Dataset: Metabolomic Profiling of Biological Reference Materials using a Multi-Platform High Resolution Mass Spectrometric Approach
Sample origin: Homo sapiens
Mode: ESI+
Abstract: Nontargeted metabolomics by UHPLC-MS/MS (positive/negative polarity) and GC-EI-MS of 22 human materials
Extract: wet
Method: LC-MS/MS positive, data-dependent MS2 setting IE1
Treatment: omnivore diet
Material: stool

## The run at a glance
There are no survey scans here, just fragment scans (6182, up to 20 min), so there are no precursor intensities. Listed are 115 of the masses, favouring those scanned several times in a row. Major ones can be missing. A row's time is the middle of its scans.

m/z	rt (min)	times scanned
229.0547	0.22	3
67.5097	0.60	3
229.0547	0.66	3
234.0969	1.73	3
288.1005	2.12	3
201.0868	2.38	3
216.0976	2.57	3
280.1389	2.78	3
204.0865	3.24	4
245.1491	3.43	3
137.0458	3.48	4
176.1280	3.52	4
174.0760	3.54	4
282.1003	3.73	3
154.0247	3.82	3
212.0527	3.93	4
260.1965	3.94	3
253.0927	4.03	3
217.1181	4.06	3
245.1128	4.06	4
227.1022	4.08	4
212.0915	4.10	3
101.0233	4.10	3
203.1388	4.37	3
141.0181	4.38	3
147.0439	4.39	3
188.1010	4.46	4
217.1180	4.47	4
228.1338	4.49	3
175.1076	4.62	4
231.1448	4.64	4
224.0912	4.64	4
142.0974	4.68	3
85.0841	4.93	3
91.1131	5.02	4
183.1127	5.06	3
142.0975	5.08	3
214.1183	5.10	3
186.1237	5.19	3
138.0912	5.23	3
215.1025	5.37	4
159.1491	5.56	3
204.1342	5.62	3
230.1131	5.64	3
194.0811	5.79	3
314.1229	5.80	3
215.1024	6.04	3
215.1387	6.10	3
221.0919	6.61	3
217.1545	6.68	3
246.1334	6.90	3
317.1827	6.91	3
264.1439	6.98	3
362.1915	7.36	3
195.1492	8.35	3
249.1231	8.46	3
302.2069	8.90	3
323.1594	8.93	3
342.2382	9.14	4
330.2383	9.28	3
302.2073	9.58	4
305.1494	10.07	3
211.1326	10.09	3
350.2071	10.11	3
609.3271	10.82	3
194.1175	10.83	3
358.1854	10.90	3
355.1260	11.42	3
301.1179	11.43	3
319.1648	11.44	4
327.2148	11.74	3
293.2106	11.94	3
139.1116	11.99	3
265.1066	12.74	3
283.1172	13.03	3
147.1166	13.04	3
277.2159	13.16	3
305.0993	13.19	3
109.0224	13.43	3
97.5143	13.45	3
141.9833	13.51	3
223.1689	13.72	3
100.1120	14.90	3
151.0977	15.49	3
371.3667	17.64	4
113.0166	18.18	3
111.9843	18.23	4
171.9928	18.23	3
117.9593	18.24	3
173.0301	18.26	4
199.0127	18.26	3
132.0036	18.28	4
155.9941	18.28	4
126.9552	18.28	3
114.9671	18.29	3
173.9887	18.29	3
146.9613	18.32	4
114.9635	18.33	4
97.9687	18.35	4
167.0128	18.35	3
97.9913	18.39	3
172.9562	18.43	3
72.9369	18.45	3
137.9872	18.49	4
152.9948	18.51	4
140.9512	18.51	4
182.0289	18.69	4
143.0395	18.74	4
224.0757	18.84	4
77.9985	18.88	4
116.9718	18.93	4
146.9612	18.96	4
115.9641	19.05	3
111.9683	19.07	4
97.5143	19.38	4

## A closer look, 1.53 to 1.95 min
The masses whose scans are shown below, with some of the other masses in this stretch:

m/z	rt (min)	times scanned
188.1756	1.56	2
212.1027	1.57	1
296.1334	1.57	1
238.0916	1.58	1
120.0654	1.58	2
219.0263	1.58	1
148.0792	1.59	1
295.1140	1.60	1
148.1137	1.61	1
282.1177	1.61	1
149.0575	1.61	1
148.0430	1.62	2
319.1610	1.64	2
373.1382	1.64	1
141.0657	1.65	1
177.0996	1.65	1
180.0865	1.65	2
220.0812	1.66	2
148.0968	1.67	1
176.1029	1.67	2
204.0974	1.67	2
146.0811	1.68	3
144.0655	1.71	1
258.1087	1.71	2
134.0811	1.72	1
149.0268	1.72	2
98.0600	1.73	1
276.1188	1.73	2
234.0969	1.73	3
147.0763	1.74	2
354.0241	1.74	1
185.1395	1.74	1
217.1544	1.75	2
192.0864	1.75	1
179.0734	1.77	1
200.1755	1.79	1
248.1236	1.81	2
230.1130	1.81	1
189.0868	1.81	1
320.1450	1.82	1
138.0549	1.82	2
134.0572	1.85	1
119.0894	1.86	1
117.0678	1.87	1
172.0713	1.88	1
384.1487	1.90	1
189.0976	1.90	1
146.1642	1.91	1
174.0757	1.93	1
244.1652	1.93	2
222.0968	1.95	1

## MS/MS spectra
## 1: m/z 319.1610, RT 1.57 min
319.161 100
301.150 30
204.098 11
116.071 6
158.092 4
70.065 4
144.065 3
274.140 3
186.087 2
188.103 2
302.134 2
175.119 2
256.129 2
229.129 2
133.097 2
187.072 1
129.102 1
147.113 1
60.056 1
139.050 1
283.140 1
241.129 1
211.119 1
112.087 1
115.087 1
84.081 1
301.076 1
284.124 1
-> C12H23N4O6+; most likely C12H22N4O6 as [M+H]+. No structure assigned. (p = 0.72).
Annotated peaks:
70.065 C4H8N+
116.071 C5H10NO2+
133.097 C5H13N2O2+ loss of C7H10N2O4
144.065 C6H10NO3+ loss of C6H13N3O3
158.092 C6H12N3O2+ loss of C6H11NO4
175.119 C6H15N4O2+ loss of C6H8O4
186.087 C7H12N3O3+ loss of C5H11NO3
188.103 C7H14N3O3+ loss of C5H9NO3
204.098 C7H14N3O4+ loss of C5H9NO2
229.129 C9H17N4O3+ loss of C3H6O3
256.129 C11H18N3O4+ loss of CH5NO2
274.140 C11H20N3O5+ loss of CH3NO
301.150 C12H21N4O5+ loss of H2O
302.134 C12H20N3O6+ loss of NH3
319.161 precursor

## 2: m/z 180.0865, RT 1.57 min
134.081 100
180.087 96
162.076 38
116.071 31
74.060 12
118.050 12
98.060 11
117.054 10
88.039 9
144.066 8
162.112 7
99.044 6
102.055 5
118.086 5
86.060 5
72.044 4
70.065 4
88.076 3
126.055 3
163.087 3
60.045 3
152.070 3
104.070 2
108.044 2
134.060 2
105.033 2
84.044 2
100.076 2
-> C6H14NO5+; most likely C6H13NO5 as [M+H]+. No structure assigned. (p = 0.97).
Ranked candidates for C6H13NO5 [M+H]+:
2-(2,3,4-trihydroxybutylamino)acetic acid, O=C(O)CNCC(O)C(O)CO 0.17
CNC(C(=O)O)C(O)C(O)CO (in silico) 0.04
other 0.79
Annotated peaks:
72.044 C3H6NO+ loss of C3H8O4
74.060 C3H8NO+ loss of C3H6O4
86.060 C4H8NO+ loss of C2H6O4
88.039 C3H6NO2+ loss of C3H8O3
98.060 C5H8NO+
99.044 C5H7O2+
102.055 C4H8NO2+ loss of C2H6O3
116.071 C5H10NO2+ loss of CH2O2 + H2O
117.054 C5H9O3+ loss of CH5NO2
118.050 C4H8NO3+ loss of C2H6O2
118.086 C5H12NO2+ loss of CH2O3
134.081 C5H12NO3+ loss of CH2O2
144.066 C6H10NO3+ loss of 2 H2O
162.076 C6H12NO4+ loss of H2O
180.087 precursor

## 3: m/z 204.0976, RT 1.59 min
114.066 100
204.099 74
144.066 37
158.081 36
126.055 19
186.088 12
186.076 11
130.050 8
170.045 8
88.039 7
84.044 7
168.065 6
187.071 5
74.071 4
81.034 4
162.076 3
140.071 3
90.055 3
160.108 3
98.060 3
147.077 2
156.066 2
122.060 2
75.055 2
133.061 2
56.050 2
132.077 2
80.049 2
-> Ion formula C7H14N3O4+; adduct and structure open. (p = 0.94). Class: Carboxylic acids and derivatives.
Annotated peaks:
84.044 C4H6NO+ loss of C3H8N2O3
88.039 C3H6NO2+ loss of C4H8N2O2
114.066 C4H8N3O+ loss of C3H6O3
126.055 C6H8NO2+ loss of CH6N2O2
130.050 C5H8NO3+ loss of C2H6N2O
144.066 C6H10NO3+ loss of CH4N2O
186.088 C7H12N3O3+ loss of H2O
187.071 C7H11N2O4+ loss of NH3
204.099 precursor

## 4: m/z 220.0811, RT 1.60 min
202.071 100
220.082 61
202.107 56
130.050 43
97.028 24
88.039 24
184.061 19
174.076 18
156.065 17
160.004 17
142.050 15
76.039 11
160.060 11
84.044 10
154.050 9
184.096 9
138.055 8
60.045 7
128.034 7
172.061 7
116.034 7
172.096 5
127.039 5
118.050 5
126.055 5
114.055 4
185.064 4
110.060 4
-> Ion formula C8H14NO6+; adduct and structure open. (p = 1.00). Class: Carboxylic acids and derivatives.
Annotated peaks:
60.045 C2H6NO+ loss of C6H8O5
76.039 C2H6NO2+ loss of C6H8O4
84.044 C4H6NO+ loss of C4H8O5
88.039 C3H6NO2+ loss of C5H8O4
97.028 C5H5O2+ loss of C3H9NO4
114.055 C5H8NO2+ loss of C3H6O4
116.034 C4H6NO3+ loss of C4H8O3
118.050 C4H8NO3+ loss of C4H6O3
126.055 C6H8NO2+ loss of C2H6O4
127.039 C6H7O3+ loss of C2H7NO3
128.034 C5H6NO3+ loss of C3H8O3
130.050 C5H8NO3+ loss of C3H6O3
138.055 C7H8NO2+
142.050 C6H8NO3+ loss of C2H6O3
154.050 C7H8NO3+
156.065 C7H10NO3+ loss of CH2O2 + H2O
160.060 C6H10NO4+ loss of C2H4O2
172.061 C7H10NO4+ loss of CH4O2
174.076 C7H12NO4+ loss of CH2O2
184.061 C8H10NO4+ loss of 2 H2O
202.071 C8H12NO5+ loss of H2O
220.082 precursor

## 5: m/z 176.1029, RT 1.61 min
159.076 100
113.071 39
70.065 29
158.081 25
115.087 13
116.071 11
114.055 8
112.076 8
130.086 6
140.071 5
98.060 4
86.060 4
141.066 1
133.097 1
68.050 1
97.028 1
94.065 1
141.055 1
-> C6H13N3O3, seen as [M+H]+. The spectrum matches Citrulline, NC(=O)NCCCC(N)C(=O)O (MSI level 2). Compound class: Carboxylic acids and derivatives.
Annotated peaks:
70.065 C4H8N+ loss of C2H6N2O3
113.071 C5H9N2O+ loss of CH5NO2
114.055 C5H8NO2+ loss of CH6N2O
115.087 C5H11N2O+ loss of CH3NO2
116.071 C5H10NO2+ from *CCCC(N)C(=O)O
133.097 C5H13N2O2+ loss of HNCO
141.066 C6H9N2O2+ loss of H2O + NH3
159.076 C6H11N2O3+ loss of NH3

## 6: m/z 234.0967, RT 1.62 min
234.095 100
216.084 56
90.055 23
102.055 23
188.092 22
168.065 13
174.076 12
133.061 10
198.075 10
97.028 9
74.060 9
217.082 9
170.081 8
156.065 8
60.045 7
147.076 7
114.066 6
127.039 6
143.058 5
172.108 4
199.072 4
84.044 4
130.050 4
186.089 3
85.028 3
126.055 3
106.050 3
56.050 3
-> Mass differences fit 2 H2O to 198.075, CH2O2 to 188.092, C2H4O2 to 174.076, C5H8O4 to 102.055. By mass alone: 174.076 C7H12NO4+, 170.081 C8H12NO3+, 168.065 C8H10NO3+, 156.065 C7H10NO3+, 130.050 C5H8NO3+, 127.039 C6H7O3+, 126.055 C6H8NO2+, 114.066 C4H8N3O+, 102.055 C4H8NO2+, 97.028 C5H5O2+, 90.055 C3H8NO2+, 85.028 C4H5O2+, 84.044 C4H6NO+, 74.060 C3H8NO+, 60.045 C2H6NO+. No formula scored well. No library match.

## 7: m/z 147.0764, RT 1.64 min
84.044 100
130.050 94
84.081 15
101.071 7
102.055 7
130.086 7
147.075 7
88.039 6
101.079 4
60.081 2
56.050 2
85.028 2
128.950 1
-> C5H10N2O3, seen as [M+H]+. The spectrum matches Glutamine, N=C(O)CCC(N)C(=O)O (MSI level 2). (Carboxylic acids and derivatives).
Annotated peaks:
56.050 C3H6N+ loss of C2H5NO3
84.044 C4H6NO+ loss of CH5NO2
85.028 C4H5O2+ loss of CH6N2O
101.071 C4H9N2O+ loss of CH2O2
102.055 C4H8NO2+ loss of CH3NO
130.050 C5H8NO3+ loss of NH3
147.075 precursor

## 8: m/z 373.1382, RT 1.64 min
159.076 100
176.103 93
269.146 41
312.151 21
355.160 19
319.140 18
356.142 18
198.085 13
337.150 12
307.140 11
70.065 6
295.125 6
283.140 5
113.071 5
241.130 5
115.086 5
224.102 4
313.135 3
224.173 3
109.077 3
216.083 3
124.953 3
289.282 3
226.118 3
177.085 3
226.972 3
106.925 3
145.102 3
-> By mass alone: 159.076 C6H11N2O3+, 113.071 C5H9N2O+, 70.065 C4H8N+. No formula scored well. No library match.

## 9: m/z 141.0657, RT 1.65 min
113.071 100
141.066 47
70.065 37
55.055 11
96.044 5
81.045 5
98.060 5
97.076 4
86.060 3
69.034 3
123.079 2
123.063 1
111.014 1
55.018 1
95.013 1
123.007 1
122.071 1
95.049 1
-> Ion formula C6H9N2O2+; adduct and structure open. (p = 1.00).
Annotated peaks:
55.055 C4H7+ loss of C2H2N2O2
70.065 C4H8N+ loss of C2HNO2
81.045 C4H5N2+ loss of C2H4O2
96.044 C5H6NO+ loss of CH3NO
98.060 C5H8NO+ loss of HNCO
113.071 C5H9N2O+ loss of CO
141.066 precursor

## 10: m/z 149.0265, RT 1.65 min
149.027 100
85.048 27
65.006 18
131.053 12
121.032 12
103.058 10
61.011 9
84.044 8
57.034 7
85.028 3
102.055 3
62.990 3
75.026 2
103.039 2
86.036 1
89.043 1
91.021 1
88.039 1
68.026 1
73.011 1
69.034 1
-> Ion formula C5H9O3S+; adduct and structure open.

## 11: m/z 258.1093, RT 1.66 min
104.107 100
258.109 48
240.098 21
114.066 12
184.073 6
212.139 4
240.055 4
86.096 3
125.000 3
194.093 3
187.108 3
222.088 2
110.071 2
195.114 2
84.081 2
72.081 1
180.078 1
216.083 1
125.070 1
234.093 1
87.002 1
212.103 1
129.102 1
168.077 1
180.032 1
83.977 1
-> Ion formula C8H21NO6P+; adduct and structure open. (p = 0.99). Class: Glycerophospholipids.
Annotated peaks:
104.107 C5H14NO+ loss of C3H7O5P
184.073 C5H15NO4P+ loss of C3H6O2
258.109 precursor

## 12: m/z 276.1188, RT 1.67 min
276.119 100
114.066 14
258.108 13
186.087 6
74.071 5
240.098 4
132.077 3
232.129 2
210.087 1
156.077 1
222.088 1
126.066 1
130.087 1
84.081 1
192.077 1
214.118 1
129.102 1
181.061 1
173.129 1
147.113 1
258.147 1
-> Ion formula C10H18N3O6+; adduct and structure open. (p = 0.99).
Annotated peaks:
84.081 C5H10N+ loss of C5H8N2O6
114.066 C4H8N3O+ loss of C6H10O5
126.066 C5H8N3O+ loss of C5H10O5
130.087 C6H12NO2+ loss of C4H6N2O4
132.077 C4H10N3O2+ loss of C6H8O4
156.077 C6H10N3O2+ loss of C4H8O4
186.087 C7H12N3O3+ loss of C3H6O3
192.077 C9H10N3O2+
210.087 C9H12N3O3+
214.118 C9H16N3O3+ loss of CH2O3
222.088 C10H12N3O3+ loss of 3 H2O
232.129 C9H18N3O4+ loss of CO2
240.098 C10H14N3O4+ loss of 2 H2O
258.108 C10H16N3O5+ loss of H2O
276.119 precursor

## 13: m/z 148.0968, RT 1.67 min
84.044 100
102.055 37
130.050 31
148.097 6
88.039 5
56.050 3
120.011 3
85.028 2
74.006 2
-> Ion formula C6H14NO3+; adduct and structure open. (p = 1.00).
Annotated peaks:
84.044 C4H6NO+
88.039 C3H6NO2+ loss of C3H8O
102.055 C4H8NO2+ loss of C2H6O
148.097 precursor

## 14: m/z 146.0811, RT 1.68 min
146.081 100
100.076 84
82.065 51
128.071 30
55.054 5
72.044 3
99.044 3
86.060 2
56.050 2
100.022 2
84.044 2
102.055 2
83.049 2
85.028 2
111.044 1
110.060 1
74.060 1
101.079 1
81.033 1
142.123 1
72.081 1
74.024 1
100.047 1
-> C6H12NO3+; most likely C6H11NO3 as [M+H]+. No structure assigned. (p = 0.97). Class: Carboxylic acids and derivatives.
Ranked candidates for C6H11NO3 [M+H]+:
CN1CC(O)CC1C(=O)O 0.30
O=C(O)C1CCC(O)CN1 0.09
other 0.61
Annotated peaks:
55.054 C4H7+ loss of C2H5NO3
82.065 C5H8N+ loss of CH2O2 + H2O
100.076 C5H10NO+ loss of CH2O2
128.071 C6H10NO2+ loss of H2O
146.081 precursor

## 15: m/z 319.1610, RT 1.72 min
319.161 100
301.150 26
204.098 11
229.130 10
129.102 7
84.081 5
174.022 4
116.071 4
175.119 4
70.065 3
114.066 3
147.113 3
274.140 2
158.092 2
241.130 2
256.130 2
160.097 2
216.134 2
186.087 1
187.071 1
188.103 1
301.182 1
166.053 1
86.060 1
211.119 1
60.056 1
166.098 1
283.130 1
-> C12H23N4O6+; most likely C12H22N4O6 as [M+H]+. No structure assigned. (p = 0.70).
Annotated peaks:
70.065 C4H8N+
84.081 C5H10N+
86.060 C4H8NO+
114.066 C4H8N3O+
116.071 C5H10NO2+
129.102 C6H13N2O+ loss of C6H10N2O5
147.113 C6H15N2O2+ loss of C6H8N2O4
158.092 C6H12N3O2+ loss of C6H11NO4
160.097 C7H14NO3+ loss of C5H9N3O3
175.119 C6H15N4O2+ loss of C6H8O4
186.087 C7H12N3O3+ loss of C5H11NO3
187.071 C7H11N2O4+ loss of C5H12N2O2
188.103 C7H14N3O3+ loss of C5H9NO3
204.098 C7H14N3O4+ loss of C5H9NO2
211.119 C9H15N4O2+ loss of C3H8O4
216.134 C9H18N3O3+ loss of C3H5NO3
229.130 C9H17N4O3+ loss of C3H6O3
241.130 C10H17N4O3+ loss of C2H6O3
256.130 C11H18N3O4+ loss of CH5NO2
274.140 C11H20N3O5+ loss of CH3NO
301.150 C12H21N4O5+ loss of H2O
319.161 precursor

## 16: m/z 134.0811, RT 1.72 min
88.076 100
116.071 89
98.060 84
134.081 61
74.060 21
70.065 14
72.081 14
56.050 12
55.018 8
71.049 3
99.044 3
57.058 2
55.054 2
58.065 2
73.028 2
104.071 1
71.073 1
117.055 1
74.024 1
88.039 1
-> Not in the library, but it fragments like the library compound (CCCNC(C(=O)O)C(C)O) offset by -28.0313 = -C2H4. Formula C5H11NO3, [M+H]+. The formula is firmer than the structure.
Annotated peaks:
56.050 C3H6N+ loss of C2H6O3
70.065 C4H8N+ loss of CH2O2 + H2O
72.081 C4H10N+ loss of CH2O3
74.024 C2H4NO2+ loss of C3H8O
74.060 C3H8NO+ loss of C2H4O2
88.039 C3H6NO2+ loss of C2H6O
88.076 C4H10NO+ loss of CH2O2
98.060 C5H8NO+ loss of 2 H2O
116.071 C5H10NO2+ loss of H2O
134.081 precursor

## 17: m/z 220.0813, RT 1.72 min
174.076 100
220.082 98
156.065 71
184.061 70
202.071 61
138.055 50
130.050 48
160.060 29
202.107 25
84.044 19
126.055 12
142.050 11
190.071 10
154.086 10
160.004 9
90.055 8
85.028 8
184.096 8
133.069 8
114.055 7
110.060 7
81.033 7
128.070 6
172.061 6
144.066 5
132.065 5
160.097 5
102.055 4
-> C8H14NO6+; most likely C8H13NO6 as [M+H]+. No structure assigned. (p = 0.86). Class: Carboxylic acids and derivatives.
Annotated peaks:
81.033 C5H5O+ loss of C3H9NO5
84.044 C4H6NO+ loss of C4H8O5
85.028 C4H5O2+ loss of C4H9NO4
90.055 C3H8NO2+ loss of C5H6O4
102.055 C4H8NO2+ loss of C4H6O4
110.060 C6H8NO+ loss of C2H6O5
114.055 C5H8NO2+ loss of C3H6O4
126.055 C6H8NO2+ loss of C2H6O4
128.070 C6H10NO2+ loss of C2H4O4
130.050 C5H8NO3+ loss of C3H6O3
132.065 C5H10NO3+ loss of C3H4O3
138.055 C7H8NO2+
142.050 C6H8NO3+ loss of C2H6O3
144.066 C6H10NO3+ loss of C2H4O3
156.065 C7H10NO3+ loss of CH2O2 + H2O
160.060 C6H10NO4+ loss of C2H4O2
172.061 C7H10NO4+ loss of CH4O2
174.076 C7H12NO4+ loss of CH2O2
184.061 C8H10NO4+ loss of 2 H2O
190.071 C7H12NO5+ loss of CH2O
202.071 C8H12NO5+ loss of H2O
220.082 precursor

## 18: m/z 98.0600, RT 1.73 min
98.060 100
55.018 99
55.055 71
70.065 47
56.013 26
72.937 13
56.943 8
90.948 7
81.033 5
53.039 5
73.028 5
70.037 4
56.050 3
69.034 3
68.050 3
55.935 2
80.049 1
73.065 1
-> Elutes with scan 16, and the two masses fit one molecule, C5H11NO3, as [M+H]+ there and [M+H-2H2O]+ here. So this ion is probably C5H8NO+.
Annotated peaks:
53.039 C4H5+ loss of CH3NO
55.018 C3H3O+ loss of C2H5N
55.055 C4H7+ loss of HNCO
56.013 C2H2NO+ loss of C3H6
70.065 C4H8N+ loss of CO
81.033 C5H5O+ loss of NH3
98.060 precursor

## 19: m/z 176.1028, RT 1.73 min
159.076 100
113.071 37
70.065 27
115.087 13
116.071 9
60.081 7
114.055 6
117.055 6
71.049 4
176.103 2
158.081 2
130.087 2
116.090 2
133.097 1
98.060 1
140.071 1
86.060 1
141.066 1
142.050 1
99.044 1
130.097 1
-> Citrulline, C6H13N3O3, [M+H]+, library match (level 2). SMILES NC(=O)NCCCC(N)C(=O)O. Compound class: Carboxylic acids and derivatives.
Annotated peaks:
70.065 C4H8N+ loss of C2H6N2O3
86.060 C4H8NO+ loss of C2H6N2O2
113.071 C5H9N2O+ loss of CH5NO2
114.055 C5H8NO2+ loss of CH6N2O
115.087 C5H11N2O+ loss of CH3NO2
116.071 C5H10NO2+ from *CCCC(N)C(=O)O
130.097 C5H12N3O+ loss of CH2O2
133.097 C5H13N2O2+ loss of HNCO
141.066 C6H9N2O2+ loss of H2O + NH3
159.076 C6H11N2O3+ loss of NH3
176.103 precursor

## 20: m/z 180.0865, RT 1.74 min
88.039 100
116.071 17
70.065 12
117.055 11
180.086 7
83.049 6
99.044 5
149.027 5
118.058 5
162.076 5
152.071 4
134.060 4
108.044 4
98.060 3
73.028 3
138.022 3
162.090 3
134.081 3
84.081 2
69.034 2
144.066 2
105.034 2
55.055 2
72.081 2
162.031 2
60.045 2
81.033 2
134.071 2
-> C6H14NO5+; most likely C6H13NO5 as [M+H]+. No structure assigned. (p = 0.89).
Ranked candidates for C6H13NO5 [M+H]+:
2-amino-3-(2,3-dihydroxypropoxy)propanoic acid, NC(COCC(O)CO)C(=O)O 0.12
2-(2,3,4-trihydroxybutylamino)acetic acid, O=C(O)CNCC(O)C(O)CO 0.08
other 0.80
Annotated peaks:
70.065 C4H8N+ loss of C2H6O5
83.049 C5H7O+
88.039 C3H6NO2+ loss of C3H8O3
99.044 C5H7O2+
116.071 C5H10NO2+ loss of CH2O2 + H2O
117.055 C5H9O3+ loss of CH5NO2
162.076 C6H12NO4+ loss of H2O
180.086 precursor

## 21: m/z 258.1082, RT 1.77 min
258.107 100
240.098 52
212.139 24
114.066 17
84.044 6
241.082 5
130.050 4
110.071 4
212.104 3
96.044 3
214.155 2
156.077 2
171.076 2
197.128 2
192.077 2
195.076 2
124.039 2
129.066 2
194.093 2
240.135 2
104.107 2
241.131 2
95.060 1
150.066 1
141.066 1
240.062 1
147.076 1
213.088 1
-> Ion formula C10H16N3O5+; adduct and structure open. (p = 0.99).
Annotated peaks:
84.044 C4H6NO+ loss of C6H10N2O4
96.044 C5H6NO+ loss of C5H10N2O4
110.071 C5H8N3+ loss of C5H8O5
114.066 C4H8N3O+ loss of C6H8O4
130.050 C5H8NO3+ loss of C5H8N2O2
156.077 C6H10N3O2+ loss of C4H6O3
212.104 C9H14N3O3+ loss of CH2O2
240.098 C10H14N3O4+ loss of H2O
241.082 C10H13N2O5+ loss of NH3
258.107 precursor

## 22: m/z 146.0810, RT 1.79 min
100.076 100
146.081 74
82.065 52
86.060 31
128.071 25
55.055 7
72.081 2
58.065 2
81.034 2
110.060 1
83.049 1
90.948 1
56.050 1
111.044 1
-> Ion formula C6H12NO3+; adduct and structure open. (p = 1.00). Class: Carboxylic acids and derivatives.
Annotated peaks:
55.055 C4H7+ loss of C2H5NO3
82.065 C5H8N+ loss of CH2O2 + H2O
86.060 C4H8NO+ loss of C2H4O2
100.076 C5H10NO+ loss of CH2O2
128.071 C6H10NO2+ loss of H2O
146.081 precursor

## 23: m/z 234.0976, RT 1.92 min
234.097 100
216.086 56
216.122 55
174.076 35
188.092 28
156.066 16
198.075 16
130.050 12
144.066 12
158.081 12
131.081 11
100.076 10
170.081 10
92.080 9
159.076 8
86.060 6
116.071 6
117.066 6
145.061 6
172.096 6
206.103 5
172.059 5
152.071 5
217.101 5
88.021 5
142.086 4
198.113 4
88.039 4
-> C9H16NO6+; most likely C9H15NO6 as [M+H]+. No structure assigned. (p = 0.95). Class: Carboxylic acids and derivatives.
Annotated peaks:
86.060 C4H8NO+ loss of C5H8O5
88.039 C3H6NO2+ loss of C6H10O4
100.076 C5H10NO+ loss of C4H6O5
116.071 C5H10NO2+ loss of C4H6O4
130.050 C5H8NO3+ loss of C4H8O3
142.086 C7H12NO2+ loss of C2H4O4
144.066 C6H10NO3+ loss of C3H6O3
152.071 C8H10NO2+
156.066 C7H10NO3+ loss of C2H6O3
158.081 C7H12NO3+ loss of C2H4O3
170.081 C8H12NO3+ loss of CH2O2 + H2O
172.096 C8H14NO3+ loss of CH2O3
174.076 C7H12NO4+ loss of C2H4O2
188.092 C8H14NO4+ loss of CH2O2
198.075 C9H12NO4+ loss of 2 H2O
206.103 C8H16NO5+ loss of CO
216.086 C9H14NO5+ loss of H2O
234.097 precursor

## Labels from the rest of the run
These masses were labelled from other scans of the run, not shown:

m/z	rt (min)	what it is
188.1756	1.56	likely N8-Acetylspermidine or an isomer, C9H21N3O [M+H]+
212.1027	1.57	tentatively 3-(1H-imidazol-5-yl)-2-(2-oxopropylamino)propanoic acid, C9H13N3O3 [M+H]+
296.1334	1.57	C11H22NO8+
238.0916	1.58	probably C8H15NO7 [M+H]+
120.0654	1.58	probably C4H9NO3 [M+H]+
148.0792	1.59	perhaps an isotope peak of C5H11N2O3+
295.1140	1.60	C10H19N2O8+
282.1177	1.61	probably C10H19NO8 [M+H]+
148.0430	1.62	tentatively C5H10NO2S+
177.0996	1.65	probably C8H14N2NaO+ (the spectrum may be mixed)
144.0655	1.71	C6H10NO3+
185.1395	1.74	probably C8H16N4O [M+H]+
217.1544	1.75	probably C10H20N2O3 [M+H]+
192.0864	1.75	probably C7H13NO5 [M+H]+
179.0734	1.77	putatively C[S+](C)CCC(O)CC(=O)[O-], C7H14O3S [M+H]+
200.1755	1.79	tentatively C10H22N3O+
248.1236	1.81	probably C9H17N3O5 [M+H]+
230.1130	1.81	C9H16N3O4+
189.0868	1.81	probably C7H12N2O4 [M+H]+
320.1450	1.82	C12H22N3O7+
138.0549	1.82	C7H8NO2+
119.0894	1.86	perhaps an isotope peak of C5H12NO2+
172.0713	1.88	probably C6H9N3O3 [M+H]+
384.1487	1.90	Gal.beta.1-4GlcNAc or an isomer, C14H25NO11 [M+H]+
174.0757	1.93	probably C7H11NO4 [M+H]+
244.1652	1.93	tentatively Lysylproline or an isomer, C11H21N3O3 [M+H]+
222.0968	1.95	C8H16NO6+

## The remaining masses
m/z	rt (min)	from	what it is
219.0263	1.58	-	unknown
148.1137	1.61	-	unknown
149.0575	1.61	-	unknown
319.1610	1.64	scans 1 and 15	probably C12H22N4O6 [M+H]+
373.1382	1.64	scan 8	unknown
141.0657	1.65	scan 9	C6H9N2O2+
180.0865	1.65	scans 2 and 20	probably C6H13NO5 [M+H]+
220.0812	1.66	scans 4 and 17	probably C8H13NO6 [M+H]+
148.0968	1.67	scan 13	C6H14NO3+
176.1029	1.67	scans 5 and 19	putatively Citrulline, C6H13N3O3 [M+H]+
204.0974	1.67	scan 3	C7H14N3O4+
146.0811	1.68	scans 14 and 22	probably C6H11NO3 [M+H]+
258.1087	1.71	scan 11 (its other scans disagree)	C8H21NO6P+
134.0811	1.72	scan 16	probably C5H11NO3 [M+H]+
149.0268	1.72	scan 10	probably C5H9O3S+
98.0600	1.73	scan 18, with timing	probably [M+H-2H2O]+ of the molecule that gives 134.0811 (C5H11NO3)
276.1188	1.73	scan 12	C10H18N3O6+
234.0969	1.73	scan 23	probably C9H15NO6 [M+H]+
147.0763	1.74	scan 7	putatively Glutamine, C5H10N2O3 [M+H]+
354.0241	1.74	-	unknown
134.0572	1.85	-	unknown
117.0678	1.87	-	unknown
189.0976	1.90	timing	probably [M+NH4]+ of the molecule that gives 172.0713 (C6H9N3O3)
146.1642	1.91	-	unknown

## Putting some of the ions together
- At 1.72 min, 2 masses probably come from one molecule, C5H11NO3: 134.0811 [M+H]+ and 98.0600 [M+H-2H2O]+.
- At 1.88 min, 2 masses probably come from one molecule, C6H9N3O3: 172.0713 [M+H]+ and 189.0976 [M+NH4]+.